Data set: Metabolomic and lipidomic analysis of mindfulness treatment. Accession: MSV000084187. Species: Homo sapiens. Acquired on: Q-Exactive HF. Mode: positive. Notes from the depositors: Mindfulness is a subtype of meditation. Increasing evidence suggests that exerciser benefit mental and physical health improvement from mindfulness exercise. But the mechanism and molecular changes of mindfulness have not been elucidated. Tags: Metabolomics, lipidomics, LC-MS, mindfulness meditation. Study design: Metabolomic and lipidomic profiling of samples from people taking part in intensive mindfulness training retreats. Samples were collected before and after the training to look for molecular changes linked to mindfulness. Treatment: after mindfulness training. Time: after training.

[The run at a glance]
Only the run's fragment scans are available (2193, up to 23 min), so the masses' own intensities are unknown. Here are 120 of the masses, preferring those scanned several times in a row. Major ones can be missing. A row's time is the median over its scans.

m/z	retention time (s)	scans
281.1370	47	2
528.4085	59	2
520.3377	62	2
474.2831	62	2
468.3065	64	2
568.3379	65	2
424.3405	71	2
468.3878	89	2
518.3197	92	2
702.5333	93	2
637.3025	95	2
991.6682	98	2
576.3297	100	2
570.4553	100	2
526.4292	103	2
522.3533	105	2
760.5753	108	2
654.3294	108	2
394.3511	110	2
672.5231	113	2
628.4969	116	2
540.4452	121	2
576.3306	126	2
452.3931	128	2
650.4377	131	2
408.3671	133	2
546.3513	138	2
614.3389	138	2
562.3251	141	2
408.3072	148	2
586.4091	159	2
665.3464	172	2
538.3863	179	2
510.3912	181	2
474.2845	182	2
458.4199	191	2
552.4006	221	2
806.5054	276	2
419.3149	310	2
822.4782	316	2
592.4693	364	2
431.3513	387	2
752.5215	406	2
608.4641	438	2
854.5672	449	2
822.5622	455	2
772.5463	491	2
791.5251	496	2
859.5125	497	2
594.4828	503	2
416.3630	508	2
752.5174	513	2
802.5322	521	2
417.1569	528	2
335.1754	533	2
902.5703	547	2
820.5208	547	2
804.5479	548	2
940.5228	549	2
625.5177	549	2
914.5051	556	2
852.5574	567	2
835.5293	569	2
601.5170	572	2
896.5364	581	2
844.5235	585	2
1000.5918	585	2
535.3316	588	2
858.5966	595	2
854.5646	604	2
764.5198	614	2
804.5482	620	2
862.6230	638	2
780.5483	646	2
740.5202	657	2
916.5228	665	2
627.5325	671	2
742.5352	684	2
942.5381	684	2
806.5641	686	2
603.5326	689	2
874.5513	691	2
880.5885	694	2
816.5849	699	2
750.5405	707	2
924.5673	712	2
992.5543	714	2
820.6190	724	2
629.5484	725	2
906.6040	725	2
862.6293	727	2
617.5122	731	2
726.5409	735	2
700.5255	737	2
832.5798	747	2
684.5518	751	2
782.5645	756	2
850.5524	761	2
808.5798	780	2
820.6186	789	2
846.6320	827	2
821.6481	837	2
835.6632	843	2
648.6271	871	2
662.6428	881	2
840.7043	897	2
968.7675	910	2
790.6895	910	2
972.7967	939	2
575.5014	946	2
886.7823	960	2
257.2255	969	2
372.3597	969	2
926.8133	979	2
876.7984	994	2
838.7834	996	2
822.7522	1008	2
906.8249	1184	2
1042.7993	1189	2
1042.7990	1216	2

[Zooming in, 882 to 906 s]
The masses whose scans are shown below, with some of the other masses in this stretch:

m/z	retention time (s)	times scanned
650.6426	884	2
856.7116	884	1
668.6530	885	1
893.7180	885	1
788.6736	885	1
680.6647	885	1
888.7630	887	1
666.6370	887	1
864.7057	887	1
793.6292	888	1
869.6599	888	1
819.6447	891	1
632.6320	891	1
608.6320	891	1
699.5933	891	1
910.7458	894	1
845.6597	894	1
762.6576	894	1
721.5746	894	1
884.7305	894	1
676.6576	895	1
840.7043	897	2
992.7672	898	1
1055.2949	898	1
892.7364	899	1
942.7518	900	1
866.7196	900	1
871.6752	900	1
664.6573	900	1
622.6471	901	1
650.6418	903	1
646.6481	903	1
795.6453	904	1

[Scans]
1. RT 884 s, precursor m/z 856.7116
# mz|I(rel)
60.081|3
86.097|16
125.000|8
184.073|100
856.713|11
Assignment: [M+H]+ of PC O-42:2, C50H98NO7P (rule-based lipid annotation). Only the total of carbons and double bonds is known.
Peaks:
856.713 precursor
184.073 C5H15NO4P+
125.000 C2H6O4P+
86.097 C5H12N+

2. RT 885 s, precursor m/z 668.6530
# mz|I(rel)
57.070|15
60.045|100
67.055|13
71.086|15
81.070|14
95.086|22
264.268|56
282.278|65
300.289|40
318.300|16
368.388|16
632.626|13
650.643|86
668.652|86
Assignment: Likely the lipid Cer 42:0;O3 (C42H85NO4, [M+H]+).
Peaks:
668.652 precursor
650.643 C42H84NO3+
368.388 C24H50NO+
318.300 C18H40NO3+
300.289 C18H38NO2+
282.278 C18H36NO+
95.086 C7H11+
81.070 C6H9+
71.086 C5H11+
67.055 C5H7+
60.045 C2H6NO+
57.070 C4H9+

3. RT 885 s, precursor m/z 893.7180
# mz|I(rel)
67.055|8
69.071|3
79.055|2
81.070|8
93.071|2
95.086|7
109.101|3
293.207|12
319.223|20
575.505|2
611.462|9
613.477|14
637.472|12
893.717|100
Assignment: Tentative composition C55H98NaO7+.

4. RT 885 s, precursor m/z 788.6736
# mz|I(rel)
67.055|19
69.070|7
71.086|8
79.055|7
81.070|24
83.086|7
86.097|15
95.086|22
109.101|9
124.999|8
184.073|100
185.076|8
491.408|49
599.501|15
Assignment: Level 4: C49H90NO6+.
Peaks:
491.408 C31H55O4+
109.101 C8H13+
95.086 C7H11+
86.097 C5H12N+
83.086 C6H11+
81.070 C6H9+
79.055 C6H7+
71.086 C5H11+
69.070 C5H9+
67.055 C5H7+

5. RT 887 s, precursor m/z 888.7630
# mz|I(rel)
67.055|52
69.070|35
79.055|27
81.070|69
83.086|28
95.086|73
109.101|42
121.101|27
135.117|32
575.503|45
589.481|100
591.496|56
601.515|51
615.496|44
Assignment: Ion formula C55H102NO7+; adduct and structure open.
Peaks:
591.496 C37H67O5+
575.503 C37H67O4+
135.117 C10H15+
121.101 C9H13+
109.101 C8H13+
95.086 C7H11+
83.086 C6H11+
81.070 C6H9+
79.055 C6H7+
69.070 C5H9+
67.055 C5H7+

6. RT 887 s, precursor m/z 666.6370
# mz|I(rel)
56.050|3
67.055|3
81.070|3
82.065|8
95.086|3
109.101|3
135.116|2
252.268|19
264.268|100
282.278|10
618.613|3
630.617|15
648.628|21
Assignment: [M+H]+ of C42H83NO4. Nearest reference: Cer 42:1;O3; the fit is partial. Only the total of carbons and double bonds is known.
Peaks:
648.628 C42H82NO3+
630.617 C42H80NO2+
282.278 C18H36NO+
264.268 C18H34N+
252.268 C17H34N+

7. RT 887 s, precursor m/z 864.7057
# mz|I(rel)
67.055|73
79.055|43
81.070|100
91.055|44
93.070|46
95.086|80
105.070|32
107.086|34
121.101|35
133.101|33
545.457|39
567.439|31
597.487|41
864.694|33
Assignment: Ion formula C55H94NO6+; adduct and structure open.
Peaks:
597.487 C39H65O4+
567.439 C37H59O4+
545.457 C35H61O4+
133.101 C10H13+
121.101 C9H13+
107.086 C8H11+
105.070 C8H9+
95.086 C7H11+
93.070 C7H9+
91.055 C7H7+
81.070 C6H9+
79.055 C6H7+
67.055 C5H7+

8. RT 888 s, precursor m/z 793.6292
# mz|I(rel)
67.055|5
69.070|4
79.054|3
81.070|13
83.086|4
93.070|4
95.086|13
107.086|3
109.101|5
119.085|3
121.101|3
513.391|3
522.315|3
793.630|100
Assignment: Likely formula C49H86O6 ([M+Na]+, ion C49H86NaO6+).
Peaks:
793.630 precursor
513.391 C31H54NaO4+
121.101 C9H13+
119.085 C9H11+
109.101 C8H13+
107.086 C8H11+
95.086 C7H11+
93.070 C7H9+
83.086 C6H11+
81.070 C6H9+
79.054 C6H7+
69.070 C5H9+
67.055 C5H7+

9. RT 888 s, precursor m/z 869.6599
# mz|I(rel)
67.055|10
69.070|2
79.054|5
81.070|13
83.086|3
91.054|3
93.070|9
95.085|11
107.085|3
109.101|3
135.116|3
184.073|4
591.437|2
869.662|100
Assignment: Tentative composition C55H90NaO6+.
Peaks:
869.662 precursor
591.437 C37H60NaO4+
135.116 C10H15+
109.101 C8H13+
107.085 C8H11+
95.085 C7H11+
93.070 C7H9+
91.054 C7H7+
83.086 C6H11+
81.070 C6H9+
79.054 C6H7+
69.070 C5H9+
67.055 C5H7+

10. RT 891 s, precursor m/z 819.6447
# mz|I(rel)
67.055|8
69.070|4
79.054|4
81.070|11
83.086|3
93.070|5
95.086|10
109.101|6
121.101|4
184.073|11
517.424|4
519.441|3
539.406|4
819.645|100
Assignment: By mass alone: 121.101 C9H13+, 109.101 C8H13+, 95.086 C7H11+, 93.070 C7H9+, 83.086 C6H11+, 81.070 C6H9+, 79.054 C6H7+, 69.070 C5H9+, 67.055 C5H7+.

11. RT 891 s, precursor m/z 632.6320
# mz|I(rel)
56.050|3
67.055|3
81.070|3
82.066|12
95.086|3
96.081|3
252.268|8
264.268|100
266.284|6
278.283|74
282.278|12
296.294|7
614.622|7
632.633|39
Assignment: Ion formula C42H82NO2+; adduct and structure open.
Peaks:
632.633 precursor
614.622 C42H80NO+
282.278 C18H36NO+
278.283 C19H36N+
266.284 C18H36N+
264.268 C18H34N+
252.268 C17H34N+
82.066 C5H8N+

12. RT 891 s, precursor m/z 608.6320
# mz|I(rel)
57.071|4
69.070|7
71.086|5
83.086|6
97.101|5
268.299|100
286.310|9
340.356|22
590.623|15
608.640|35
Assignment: Likely formula C40H81NO2 ([M+H]+, ion C40H82NO2+).
Peaks:
608.640 precursor
590.623 C40H80NO+
340.356 C22H46NO+
286.310 C18H40NO+
268.299 C18H38N+
97.101 C7H13+
83.086 C6H11+
71.086 C5H11+
69.070 C5H9+
57.071 C4H9+

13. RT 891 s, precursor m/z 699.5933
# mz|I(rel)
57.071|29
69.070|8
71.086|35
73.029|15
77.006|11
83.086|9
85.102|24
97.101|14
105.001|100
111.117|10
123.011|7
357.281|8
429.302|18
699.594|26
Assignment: Likely formula C42H82O5S ([M+H]+, ion C42H83O5S+).
Peaks:
699.594 precursor
357.281 C21H41O2S+
123.011 C3H7O3S+
111.117 C8H15+
105.001 C3H5O2S+
97.101 C7H13+
85.102 C6H13+
83.086 C6H11+
77.006 C2H5OS+
73.029 C3H5O2+
71.086 C5H11+
69.070 C5H9+
57.071 C4H9+

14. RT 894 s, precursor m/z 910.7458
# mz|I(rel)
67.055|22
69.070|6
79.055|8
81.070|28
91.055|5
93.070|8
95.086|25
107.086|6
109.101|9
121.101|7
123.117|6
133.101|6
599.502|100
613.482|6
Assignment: Tentative composition C57H100NO7+.
Peaks:
613.482 C39H65O5+
599.502 C39H67O4+
133.101 C10H13+
123.117 C9H15+
121.101 C9H13+
109.101 C8H13+
107.086 C8H11+
95.086 C7H11+
93.070 C7H9+
91.055 C7H7+
81.070 C6H9+
79.055 C6H7+
69.070 C5H9+
67.055 C5H7+

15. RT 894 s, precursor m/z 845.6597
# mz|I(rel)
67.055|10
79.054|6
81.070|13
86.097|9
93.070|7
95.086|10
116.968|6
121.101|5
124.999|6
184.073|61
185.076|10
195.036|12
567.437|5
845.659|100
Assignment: By mass alone: 121.101 C9H13+, 95.086 C7H11+, 93.070 C7H9+, 86.097 C5H12N+, 81.070 C6H9+, 79.054 C6H7+, 67.055 C5H7+.

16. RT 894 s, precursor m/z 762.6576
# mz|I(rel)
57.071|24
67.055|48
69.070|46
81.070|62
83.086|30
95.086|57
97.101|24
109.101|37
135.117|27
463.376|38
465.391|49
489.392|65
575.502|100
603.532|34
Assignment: Lipid: TG 44:3 (C47H84O6, [M+NH4]+).
Peaks:
575.502 C37H67O4+
135.117 C10H15+
109.101 C8H13+
97.101 C7H13+
95.086 C7H11+
83.086 C6H11+
81.070 C6H9+
69.070 C5H9+
67.055 C5H7+
57.071 C4H9+

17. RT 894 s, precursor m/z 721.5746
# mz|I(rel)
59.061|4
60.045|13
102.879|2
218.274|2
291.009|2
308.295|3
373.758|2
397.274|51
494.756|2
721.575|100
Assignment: Appears at about the same time as scan 13, and the two masses fit one molecule, C42H82O5S, as [M+H]+ there and [M+Na]+ here. That would make the ion C42H82NaO5S+.
Peaks:
721.575 precursor
397.274 C21H42NaO3S+

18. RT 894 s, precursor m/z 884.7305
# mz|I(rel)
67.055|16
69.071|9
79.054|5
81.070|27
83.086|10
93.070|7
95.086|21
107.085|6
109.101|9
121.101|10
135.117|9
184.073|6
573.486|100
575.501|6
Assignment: Tentative composition C55H98NO7+.
Peaks:
573.486 C37H65O4+
135.117 C10H15+
121.101 C9H13+
109.101 C8H13+
107.085 C8H11+
95.086 C7H11+
93.070 C7H9+
83.086 C6H11+
81.070 C6H9+
79.054 C6H7+
69.071 C5H9+
67.055 C5H7+

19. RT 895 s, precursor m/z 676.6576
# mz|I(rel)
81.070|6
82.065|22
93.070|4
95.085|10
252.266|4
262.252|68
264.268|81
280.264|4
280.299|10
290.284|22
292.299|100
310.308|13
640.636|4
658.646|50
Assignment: Lipid: Cer 44:2;O2 (C44H85NO3, [M+H]+).
Peaks:
290.284 C20H36N+
280.264 C18H34NO+
262.252 C18H32N+
95.085 C7H11+
93.070 C7H9+
82.065 C5H8N+
81.070 C6H9+

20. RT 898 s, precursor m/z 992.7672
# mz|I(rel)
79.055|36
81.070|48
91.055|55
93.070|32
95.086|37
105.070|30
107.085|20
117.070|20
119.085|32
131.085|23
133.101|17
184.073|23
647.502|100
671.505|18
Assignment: Lipid: TG 62:14 (C65H98O6, [M+NH4]+).
Peaks:
671.505 C45H67O4+
647.502 C43H67O4+
133.101 C10H13+
131.085 C10H11+
119.085 C9H11+
117.070 C9H9+
107.085 C8H11+
105.070 C8H9+
95.086 C7H11+
93.070 C7H9+
91.055 C7H7+
81.070 C6H9+
79.055 C6H7+

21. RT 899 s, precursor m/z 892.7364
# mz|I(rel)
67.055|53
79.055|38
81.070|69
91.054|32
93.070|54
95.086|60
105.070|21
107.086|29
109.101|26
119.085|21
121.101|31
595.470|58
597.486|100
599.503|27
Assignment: Level 3: TG 54:8 | C57H94O6 | [M+NH4]+.
Peaks:
599.503 C39H67O4+
597.486 C39H65O4+
595.470 C39H63O4+
121.101 C9H13+
119.085 C9H11+
109.101 C8H13+
107.086 C8H11+
105.070 C8H9+
95.086 C7H11+
93.070 C7H9+
91.054 C7H7+
81.070 C6H9+
79.055 C6H7+
67.055 C5H7+

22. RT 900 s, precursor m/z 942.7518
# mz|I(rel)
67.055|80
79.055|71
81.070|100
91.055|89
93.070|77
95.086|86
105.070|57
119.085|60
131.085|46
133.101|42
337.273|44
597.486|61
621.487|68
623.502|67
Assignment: Level 3: TG 58:11 | C61H96O6 | [M+NH4]+. Sum composition; the individual chains are not resolved.
Peaks:
623.502 C41H67O4+
621.487 C41H65O4+
597.486 C39H65O4+
337.273 C21H37O3+
133.101 C10H13+
131.085 C10H11+
119.085 C9H11+
105.070 C8H9+
95.086 C7H11+
93.070 C7H9+
91.055 C7H7+
81.070 C6H9+
79.055 C6H7+
67.055 C5H7+

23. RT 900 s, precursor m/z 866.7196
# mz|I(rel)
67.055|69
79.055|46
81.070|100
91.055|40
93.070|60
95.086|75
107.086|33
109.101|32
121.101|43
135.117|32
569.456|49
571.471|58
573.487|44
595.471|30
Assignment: triacylglycerol; TG 52:7; C55H92O6; [M+NH4]+. Only the total of carbons and double bonds is known.
Peaks:
595.471 C39H63O4+
573.487 C37H65O4+
571.471 C37H63O4+
569.456 C37H61O4+
135.117 C10H15+
121.101 C9H13+
109.101 C8H13+
107.086 C8H11+
95.086 C7H11+
93.070 C7H9+
91.055 C7H7+
81.070 C6H9+
79.055 C6H7+
67.055 C5H7+

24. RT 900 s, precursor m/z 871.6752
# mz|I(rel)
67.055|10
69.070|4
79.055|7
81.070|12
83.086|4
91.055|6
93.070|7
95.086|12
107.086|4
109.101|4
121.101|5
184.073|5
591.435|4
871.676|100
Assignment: Appears at about the same time as scan 23, and together they fit one molecule, C55H92O6, as [M+NH4]+ there and [M+Na]+ here. From this scan alone: By mass alone: 121.101 C9H13+, 109.101 C8H13+, 107.086 C8H11+, 95.086 C7H11+, 93.070 C7H9+, 91.055 C7H7+, 83.086 C6H11+, 81.070 C6H9+, 79.055 C6H7+, 69.070 C5H9+, 67.055 C5H7+.

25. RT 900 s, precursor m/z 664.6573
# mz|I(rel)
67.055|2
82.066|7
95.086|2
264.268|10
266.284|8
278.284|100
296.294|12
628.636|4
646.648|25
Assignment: Likely formula C43H85NO3 ([M+H]+, ion C43H86NO3+).
Peaks:
646.648 C43H84NO2+
296.294 C19H38NO+
278.284 C19H36N+
266.284 C18H36N+
264.268 C18H34N+
82.066 C5H8N+

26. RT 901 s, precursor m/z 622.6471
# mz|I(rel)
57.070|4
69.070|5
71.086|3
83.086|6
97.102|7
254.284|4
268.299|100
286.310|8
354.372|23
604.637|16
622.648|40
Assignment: Likely formula C41H83NO2 ([M+H]+, ion C41H84NO2+). Likely class: Fatty Acyls.
Ranked candidates for C41H83NO2 [M+H]+:
CCCCCCCCCCCCCCCCCCCCCCC(=O)NC(C)C(O)CCCCCCCCCCCCCCC (in silico), p=0.19
something else, p=0.81
Peaks:
622.648 precursor
286.310 C18H40NO+
268.299 C18H38N+
97.102 C7H13+
83.086 C6H11+
69.070 C5H9+

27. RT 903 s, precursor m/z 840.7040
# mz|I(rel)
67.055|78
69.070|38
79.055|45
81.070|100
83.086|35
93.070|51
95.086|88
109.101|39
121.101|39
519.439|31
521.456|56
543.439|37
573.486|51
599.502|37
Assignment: Ion formula C53H94NO6+; adduct and structure open.
Peaks:
599.502 C39H67O4+
543.439 C35H59O4+
521.456 C33H61O4+
519.439 C33H59O4+
121.101 C9H13+
109.101 C8H13+
95.086 C7H11+
93.070 C7H9+
83.086 C6H11+
81.070 C6H9+
79.055 C6H7+
69.070 C5H9+
67.055 C5H7+

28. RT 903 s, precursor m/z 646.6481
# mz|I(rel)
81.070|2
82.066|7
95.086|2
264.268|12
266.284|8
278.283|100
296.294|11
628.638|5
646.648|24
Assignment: Comes out with scan 25, and the two masses fit one molecule, C43H85NO3, as [M+H]+ there and [M+H-H2O]+ here. The ion is then C43H84NO2+.
Peaks:
646.648 precursor
628.638 C43H82NO+
296.294 C19H38NO+
278.283 C19H36N+
266.284 C18H36N+
264.268 C18H34N+
82.066 C5H8N+

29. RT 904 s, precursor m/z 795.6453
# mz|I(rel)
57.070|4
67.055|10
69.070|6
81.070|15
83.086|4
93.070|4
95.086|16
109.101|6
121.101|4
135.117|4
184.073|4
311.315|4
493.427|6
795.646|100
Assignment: Tentative composition C49H88NaO6+.
Peaks:
795.646 precursor
493.427 C31H57O4+
135.117 C10H15+
121.101 C9H13+
109.101 C8H13+
95.086 C7H11+
93.070 C7H9+
83.086 C6H11+
81.070 C6H9+
69.070 C5H9+
67.055 C5H7+
57.070 C4H9+

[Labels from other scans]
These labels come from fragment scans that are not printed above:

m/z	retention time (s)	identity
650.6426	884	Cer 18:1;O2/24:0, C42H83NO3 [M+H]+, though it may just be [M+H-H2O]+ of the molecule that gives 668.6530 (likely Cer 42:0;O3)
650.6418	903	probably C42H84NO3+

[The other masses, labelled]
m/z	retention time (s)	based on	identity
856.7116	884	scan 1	PC O-42:2, C50H98NO7P [M+H]+
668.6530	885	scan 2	likely Cer 42:0;O3, C42H85NO4 [M+H]+
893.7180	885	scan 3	tentatively C55H98NaO7+
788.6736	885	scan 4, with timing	probably [M+NH4]+ of the molecule that gives 793.6292 (C49H86O6)
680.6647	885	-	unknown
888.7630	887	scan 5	C55H102NO7+
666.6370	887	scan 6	tentatively Cer 42:1;O3 or an isomer, C42H83NO4 [M+H]+
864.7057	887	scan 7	C55H94NO6+
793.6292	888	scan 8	probably C49H86O6 [M+Na]+
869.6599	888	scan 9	tentatively C55H90NaO6+
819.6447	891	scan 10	unknown
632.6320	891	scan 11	C42H82NO2+
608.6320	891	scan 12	probably C40H81NO2 [M+H]+
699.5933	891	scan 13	probably C42H82O5S [M+H]+
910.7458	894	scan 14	tentatively C57H100NO7+
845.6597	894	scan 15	unknown
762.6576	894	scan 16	TG 44:3, C47H84O6 [M+NH4]+
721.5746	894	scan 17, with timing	probably [M+Na]+ of the molecule that gives 699.5933 (C42H82O5S)
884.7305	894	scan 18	tentatively C55H98NO7+
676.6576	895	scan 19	Cer 44:2;O2, C44H85NO3 [M+H]+
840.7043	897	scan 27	C53H94NO6+
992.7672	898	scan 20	TG 62:14, C65H98O6 [M+NH4]+
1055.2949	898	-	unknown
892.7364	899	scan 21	TG 54:8, C57H94O6 [M+NH4]+
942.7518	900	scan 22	TG 58:11, C61H96O6 [M+NH4]+
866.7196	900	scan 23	TG 52:7, C55H92O6 [M+NH4]+
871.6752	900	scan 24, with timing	probably [M+Na]+ of the molecule that gives 866.7196 (TG 52:7)
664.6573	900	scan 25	probably C43H85NO3 [M+H]+
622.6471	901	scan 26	probably C41H83NO2 [M+H]+
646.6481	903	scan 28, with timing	probably [M+H-H2O]+ of the molecule that gives 664.6573 (C43H85NO3)
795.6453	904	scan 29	tentatively C49H88NaO6+

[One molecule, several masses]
- At 888 s, 2 masses probably come from one molecule, C49H86O6: 793.6292 [M+Na]+ and 788.6736 [M+NH4]+.
- At 891 s, 2 masses probably come from one molecule, C42H82O5S: 699.5933 [M+H]+ and 721.5746 [M+Na]+.
- At 900 s, 2 masses probably come from one molecule, TG 52:7 (C55H92O6): 866.7196 [M+NH4]+ and 871.6752 [M+Na]+.
- At 900 s, 2 masses probably come from one molecule, C43H85NO3: 664.6573 [M+H]+ and 646.6481 [M+H-H2O]+.